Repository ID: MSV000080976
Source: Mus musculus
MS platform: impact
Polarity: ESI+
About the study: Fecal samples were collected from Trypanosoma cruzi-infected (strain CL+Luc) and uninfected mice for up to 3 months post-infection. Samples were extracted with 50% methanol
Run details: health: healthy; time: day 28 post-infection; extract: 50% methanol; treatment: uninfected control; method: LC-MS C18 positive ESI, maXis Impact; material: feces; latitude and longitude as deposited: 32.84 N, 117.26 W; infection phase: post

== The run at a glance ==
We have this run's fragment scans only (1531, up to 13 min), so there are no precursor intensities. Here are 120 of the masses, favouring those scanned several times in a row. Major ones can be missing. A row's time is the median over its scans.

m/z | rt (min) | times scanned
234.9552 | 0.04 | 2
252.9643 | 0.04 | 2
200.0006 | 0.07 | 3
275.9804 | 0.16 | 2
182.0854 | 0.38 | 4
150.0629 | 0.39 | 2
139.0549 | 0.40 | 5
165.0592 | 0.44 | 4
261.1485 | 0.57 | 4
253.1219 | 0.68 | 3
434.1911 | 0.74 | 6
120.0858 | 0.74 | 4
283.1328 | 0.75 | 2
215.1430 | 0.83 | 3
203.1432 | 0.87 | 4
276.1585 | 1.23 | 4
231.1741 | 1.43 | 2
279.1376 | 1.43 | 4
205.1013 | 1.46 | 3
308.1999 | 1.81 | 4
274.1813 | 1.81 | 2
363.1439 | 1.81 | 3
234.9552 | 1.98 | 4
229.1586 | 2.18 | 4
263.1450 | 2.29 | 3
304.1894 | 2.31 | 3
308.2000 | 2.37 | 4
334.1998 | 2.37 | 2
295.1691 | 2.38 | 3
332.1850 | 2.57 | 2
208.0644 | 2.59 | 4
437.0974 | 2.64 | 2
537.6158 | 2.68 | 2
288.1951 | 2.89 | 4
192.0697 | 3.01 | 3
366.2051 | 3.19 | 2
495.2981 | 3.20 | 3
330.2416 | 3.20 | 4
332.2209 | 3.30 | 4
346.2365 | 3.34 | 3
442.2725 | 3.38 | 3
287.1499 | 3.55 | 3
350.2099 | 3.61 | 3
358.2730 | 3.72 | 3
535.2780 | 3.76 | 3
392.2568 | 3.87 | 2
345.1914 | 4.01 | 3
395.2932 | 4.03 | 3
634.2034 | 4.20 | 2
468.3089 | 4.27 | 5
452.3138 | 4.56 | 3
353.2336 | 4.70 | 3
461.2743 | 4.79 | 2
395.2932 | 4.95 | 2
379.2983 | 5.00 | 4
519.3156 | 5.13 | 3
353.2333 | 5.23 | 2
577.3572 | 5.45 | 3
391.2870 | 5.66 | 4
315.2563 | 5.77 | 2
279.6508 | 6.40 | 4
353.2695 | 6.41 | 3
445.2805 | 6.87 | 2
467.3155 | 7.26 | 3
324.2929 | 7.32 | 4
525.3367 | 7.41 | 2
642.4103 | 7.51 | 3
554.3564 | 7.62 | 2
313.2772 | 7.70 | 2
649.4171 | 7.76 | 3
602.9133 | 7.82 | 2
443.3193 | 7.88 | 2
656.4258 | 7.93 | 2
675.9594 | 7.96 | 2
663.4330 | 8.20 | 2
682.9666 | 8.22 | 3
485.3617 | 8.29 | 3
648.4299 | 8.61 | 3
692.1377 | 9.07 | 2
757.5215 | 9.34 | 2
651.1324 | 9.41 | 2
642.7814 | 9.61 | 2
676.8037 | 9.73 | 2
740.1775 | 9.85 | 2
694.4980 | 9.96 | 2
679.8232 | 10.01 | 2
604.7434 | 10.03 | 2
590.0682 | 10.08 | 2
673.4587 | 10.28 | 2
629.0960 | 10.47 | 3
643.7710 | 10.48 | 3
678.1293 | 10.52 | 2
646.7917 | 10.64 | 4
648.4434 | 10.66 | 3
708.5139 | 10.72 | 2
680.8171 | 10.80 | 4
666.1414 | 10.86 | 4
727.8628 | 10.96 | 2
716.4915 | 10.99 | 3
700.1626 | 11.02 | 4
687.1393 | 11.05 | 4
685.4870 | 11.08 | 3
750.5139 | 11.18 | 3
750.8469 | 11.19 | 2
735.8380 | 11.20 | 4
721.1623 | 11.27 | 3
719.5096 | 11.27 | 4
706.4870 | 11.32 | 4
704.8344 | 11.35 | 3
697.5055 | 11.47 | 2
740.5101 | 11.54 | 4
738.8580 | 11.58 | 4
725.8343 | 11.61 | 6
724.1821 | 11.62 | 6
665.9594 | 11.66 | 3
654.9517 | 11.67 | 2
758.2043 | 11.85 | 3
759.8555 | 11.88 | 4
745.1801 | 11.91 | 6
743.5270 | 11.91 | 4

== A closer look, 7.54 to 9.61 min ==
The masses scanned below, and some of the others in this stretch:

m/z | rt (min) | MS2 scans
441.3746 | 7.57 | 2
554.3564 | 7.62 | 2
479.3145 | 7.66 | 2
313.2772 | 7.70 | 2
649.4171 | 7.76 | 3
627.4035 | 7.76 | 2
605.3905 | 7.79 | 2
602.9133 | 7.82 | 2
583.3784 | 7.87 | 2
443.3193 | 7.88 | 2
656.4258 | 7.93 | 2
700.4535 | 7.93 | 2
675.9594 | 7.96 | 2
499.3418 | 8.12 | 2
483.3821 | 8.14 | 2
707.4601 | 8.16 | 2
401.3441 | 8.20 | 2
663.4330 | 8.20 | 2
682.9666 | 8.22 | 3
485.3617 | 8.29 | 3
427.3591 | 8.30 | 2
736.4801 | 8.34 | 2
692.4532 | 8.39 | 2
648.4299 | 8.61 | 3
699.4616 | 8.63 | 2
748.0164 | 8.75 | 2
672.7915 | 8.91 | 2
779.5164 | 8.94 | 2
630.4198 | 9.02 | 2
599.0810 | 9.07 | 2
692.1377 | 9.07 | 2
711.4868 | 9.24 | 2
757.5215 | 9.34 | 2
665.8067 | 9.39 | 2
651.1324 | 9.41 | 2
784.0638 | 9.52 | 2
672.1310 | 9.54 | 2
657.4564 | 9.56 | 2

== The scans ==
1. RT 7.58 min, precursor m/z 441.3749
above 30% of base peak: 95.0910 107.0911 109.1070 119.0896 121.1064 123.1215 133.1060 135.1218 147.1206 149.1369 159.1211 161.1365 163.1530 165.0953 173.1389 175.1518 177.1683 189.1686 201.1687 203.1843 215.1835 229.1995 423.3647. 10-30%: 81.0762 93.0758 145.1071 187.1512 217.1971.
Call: The ion is C30H49O2+. This scan alone may not settle the call. Much of the strong signal is not assigned to this ion.

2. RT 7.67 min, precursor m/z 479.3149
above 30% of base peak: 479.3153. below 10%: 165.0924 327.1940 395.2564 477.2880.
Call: Best ion formula, uncertain: C29H44NaO4+. This scan alone may not settle the call. (p = 0.70).
Possible structures for C29H44O4 [M+Na]+ (probability): Callystatin A, CCC(C=CC1CC=CC(=O)O1)=CC(C)CC=CC(C)=CC(C)C(=O)C(C)C(O)C(C)CC 0.26 | COc1cc(C)c(OC)c(CC=C(C)CCC=C(C)CCCC(C)C(=O)CC2OC2(C)C)c1 0.04 | something else 0.70
Peak assignments: 165.0924 = C10H13O2+ | 327.1940 = C19H28NaO3+ | 395.2564 = C24H36NaO3+ | 479.3153 = precursor

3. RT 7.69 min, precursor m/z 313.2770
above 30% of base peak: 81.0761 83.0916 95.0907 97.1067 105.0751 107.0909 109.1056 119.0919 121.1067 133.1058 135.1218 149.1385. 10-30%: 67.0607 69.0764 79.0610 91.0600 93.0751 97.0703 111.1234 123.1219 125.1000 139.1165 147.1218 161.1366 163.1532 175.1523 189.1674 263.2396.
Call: Best ion formula, uncertain: C19H37O3+. Much of the strong signal is not assigned to this ion.

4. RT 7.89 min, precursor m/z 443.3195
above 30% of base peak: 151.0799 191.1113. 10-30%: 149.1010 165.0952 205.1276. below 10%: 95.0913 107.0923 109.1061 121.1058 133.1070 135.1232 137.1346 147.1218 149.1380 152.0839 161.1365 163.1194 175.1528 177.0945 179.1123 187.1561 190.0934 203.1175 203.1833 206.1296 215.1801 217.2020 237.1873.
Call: Best ion formula, uncertain: C28H43O4+. This scan alone may not settle the call. Much of the strong signal is not assigned to this ion.

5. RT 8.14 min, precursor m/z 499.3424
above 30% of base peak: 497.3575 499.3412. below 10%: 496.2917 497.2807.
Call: Best ion formula, uncertain: C29H48NaO5+. This scan alone may not settle the call.

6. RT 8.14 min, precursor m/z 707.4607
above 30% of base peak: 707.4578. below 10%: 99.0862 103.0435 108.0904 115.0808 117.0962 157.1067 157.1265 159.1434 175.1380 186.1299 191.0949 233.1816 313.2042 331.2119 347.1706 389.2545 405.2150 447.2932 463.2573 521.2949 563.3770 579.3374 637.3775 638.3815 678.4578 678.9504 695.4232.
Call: Best ion formula, uncertain: C34H68NaO13+. This scan alone may not settle the call.

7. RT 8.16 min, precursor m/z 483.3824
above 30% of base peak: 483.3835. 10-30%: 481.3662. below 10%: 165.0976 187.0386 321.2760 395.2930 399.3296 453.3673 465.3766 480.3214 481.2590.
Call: Best ion formula, uncertain: C30H52NaO3+. This scan alone may not settle the call.

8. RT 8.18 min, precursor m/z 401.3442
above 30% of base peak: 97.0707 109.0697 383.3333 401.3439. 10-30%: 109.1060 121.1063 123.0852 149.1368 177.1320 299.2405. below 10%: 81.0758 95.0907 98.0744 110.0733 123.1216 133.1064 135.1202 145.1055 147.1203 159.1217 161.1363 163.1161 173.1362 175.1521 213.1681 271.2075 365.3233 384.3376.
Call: Likely formula C27H44O2 ([M+H]+, ion C27H45O2+). Much of the strong signal is not assigned to this ion.

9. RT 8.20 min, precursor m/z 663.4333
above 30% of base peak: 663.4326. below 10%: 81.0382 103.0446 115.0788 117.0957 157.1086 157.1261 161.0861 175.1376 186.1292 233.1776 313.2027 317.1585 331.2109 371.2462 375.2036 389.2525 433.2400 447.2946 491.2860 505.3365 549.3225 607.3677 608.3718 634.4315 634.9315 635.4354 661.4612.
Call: Neutral losses: CO to 635.4354, C4H8 to 607.3677. No confident formula. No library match.

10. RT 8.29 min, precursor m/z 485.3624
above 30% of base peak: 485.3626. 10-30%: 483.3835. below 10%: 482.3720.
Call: The ion is C29H50NaO4+. Another ion of the same compound would help confirm this.

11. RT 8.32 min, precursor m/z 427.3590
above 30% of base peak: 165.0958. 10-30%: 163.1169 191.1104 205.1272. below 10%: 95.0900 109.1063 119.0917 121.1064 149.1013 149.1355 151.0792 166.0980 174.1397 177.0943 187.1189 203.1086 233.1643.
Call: The ion is C29H47O2+. This scan alone may not settle the call. Much of the strong signal is not assigned to this ion.

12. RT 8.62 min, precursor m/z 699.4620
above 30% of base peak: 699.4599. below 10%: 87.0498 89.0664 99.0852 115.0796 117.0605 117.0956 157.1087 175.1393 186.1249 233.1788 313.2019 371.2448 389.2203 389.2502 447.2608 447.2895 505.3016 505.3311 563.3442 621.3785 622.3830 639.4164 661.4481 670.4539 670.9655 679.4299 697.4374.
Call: No confident formula. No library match.

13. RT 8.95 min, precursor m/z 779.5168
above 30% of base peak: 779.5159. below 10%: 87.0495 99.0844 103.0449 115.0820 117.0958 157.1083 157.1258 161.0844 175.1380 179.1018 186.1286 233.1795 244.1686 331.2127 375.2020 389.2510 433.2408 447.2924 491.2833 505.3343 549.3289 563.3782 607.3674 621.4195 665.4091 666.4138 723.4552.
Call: Neutral losses: C4H8 to 723.4552. No confident formula. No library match.

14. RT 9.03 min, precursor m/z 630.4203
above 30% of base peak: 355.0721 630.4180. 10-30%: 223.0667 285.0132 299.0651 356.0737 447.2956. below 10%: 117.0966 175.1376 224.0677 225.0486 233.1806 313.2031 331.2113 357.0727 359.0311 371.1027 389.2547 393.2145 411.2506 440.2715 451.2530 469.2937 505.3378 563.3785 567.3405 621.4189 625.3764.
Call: Reads as siloxane background ion. (p = 0.95)

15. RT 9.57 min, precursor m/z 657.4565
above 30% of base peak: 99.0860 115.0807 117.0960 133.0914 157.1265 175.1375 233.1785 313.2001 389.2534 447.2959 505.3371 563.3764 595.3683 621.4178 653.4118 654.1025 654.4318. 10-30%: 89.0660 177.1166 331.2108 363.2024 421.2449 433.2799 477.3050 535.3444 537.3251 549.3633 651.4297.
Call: Best ion formula, uncertain: C34H66NaO10+. This spectrum alone may not be enough to confirm it. Much of the strong signal is not assigned to this ion.

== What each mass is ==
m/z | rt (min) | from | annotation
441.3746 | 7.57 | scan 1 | probably C30H49O2+ (the spectrum may be mixed)
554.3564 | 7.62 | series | probably a PEG-type polymer or detergent, one of a series with steps of C2H4O
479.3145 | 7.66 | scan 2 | tentatively C29H44NaO4+
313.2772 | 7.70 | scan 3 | tentatively C19H37O3+ (the spectrum may be mixed)
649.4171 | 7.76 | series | probably a PEG-type polymer or detergent, one of a series with steps of C2H4O
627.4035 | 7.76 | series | probably a PEG-type polymer or detergent, one of a series with steps of C2H4O
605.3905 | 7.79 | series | probably a PEG-type polymer or detergent, one of a series with steps of C2H4O
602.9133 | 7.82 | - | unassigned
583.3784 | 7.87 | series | probably a PEG-type polymer or detergent, one of a series with steps of C2H4O
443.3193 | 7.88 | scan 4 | tentatively C28H43O4+ (the spectrum may be mixed)
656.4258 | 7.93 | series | probably a PEG-type polymer or detergent, one of a series with steps of C2H4O
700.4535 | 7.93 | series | probably a PEG-type polymer or detergent, one of a series with steps of C2H4O
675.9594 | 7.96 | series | probably a PEG-type polymer or detergent, one of a series with steps of C2H4O
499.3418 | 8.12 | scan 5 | tentatively C29H48NaO5+
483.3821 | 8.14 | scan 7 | tentatively C30H52NaO3+
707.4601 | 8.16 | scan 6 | tentatively C34H68NaO13+, in a PEG-type series, so probably a contaminant
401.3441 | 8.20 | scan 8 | probably C27H44O2 [M+H]+ (the spectrum may be mixed)
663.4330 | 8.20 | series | probably a PEG-type polymer or detergent, one of a series with steps of C2H4O
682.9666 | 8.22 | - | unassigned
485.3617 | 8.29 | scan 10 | probably C29H50NaO4+
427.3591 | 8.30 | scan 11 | probably C29H47O2+ (the spectrum may be mixed)
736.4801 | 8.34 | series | probably a PEG-type polymer or detergent, one of a series with steps of C2H4O
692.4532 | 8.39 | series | probably a PEG-type polymer or detergent, one of a series with steps of C2H4O
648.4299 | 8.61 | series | probably a PEG-type polymer or detergent, one of a series with steps of C2H4O
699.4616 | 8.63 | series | probably a PEG-type polymer or detergent, one of a series with steps of C2H4O
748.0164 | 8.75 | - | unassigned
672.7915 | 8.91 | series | probably a PEG-type polymer or detergent, one of a series with steps of C2H4O
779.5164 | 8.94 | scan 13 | unassigned
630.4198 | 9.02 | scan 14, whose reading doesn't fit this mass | unassigned
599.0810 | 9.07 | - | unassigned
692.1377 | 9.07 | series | probably a PEG-type polymer or detergent, one of a series with steps of C2H4O
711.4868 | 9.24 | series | probably a PEG-type polymer or detergent, one of a series with steps of C2H4O
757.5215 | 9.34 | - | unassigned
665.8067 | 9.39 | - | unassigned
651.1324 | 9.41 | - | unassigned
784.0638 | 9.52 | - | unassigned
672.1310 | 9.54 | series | probably a PEG-type polymer or detergent, one of a series with steps of C2H4O
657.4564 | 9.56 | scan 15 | tentatively C34H66NaO10+ (the spectrum may be mixed), in a PEG-type series, so probably a contaminant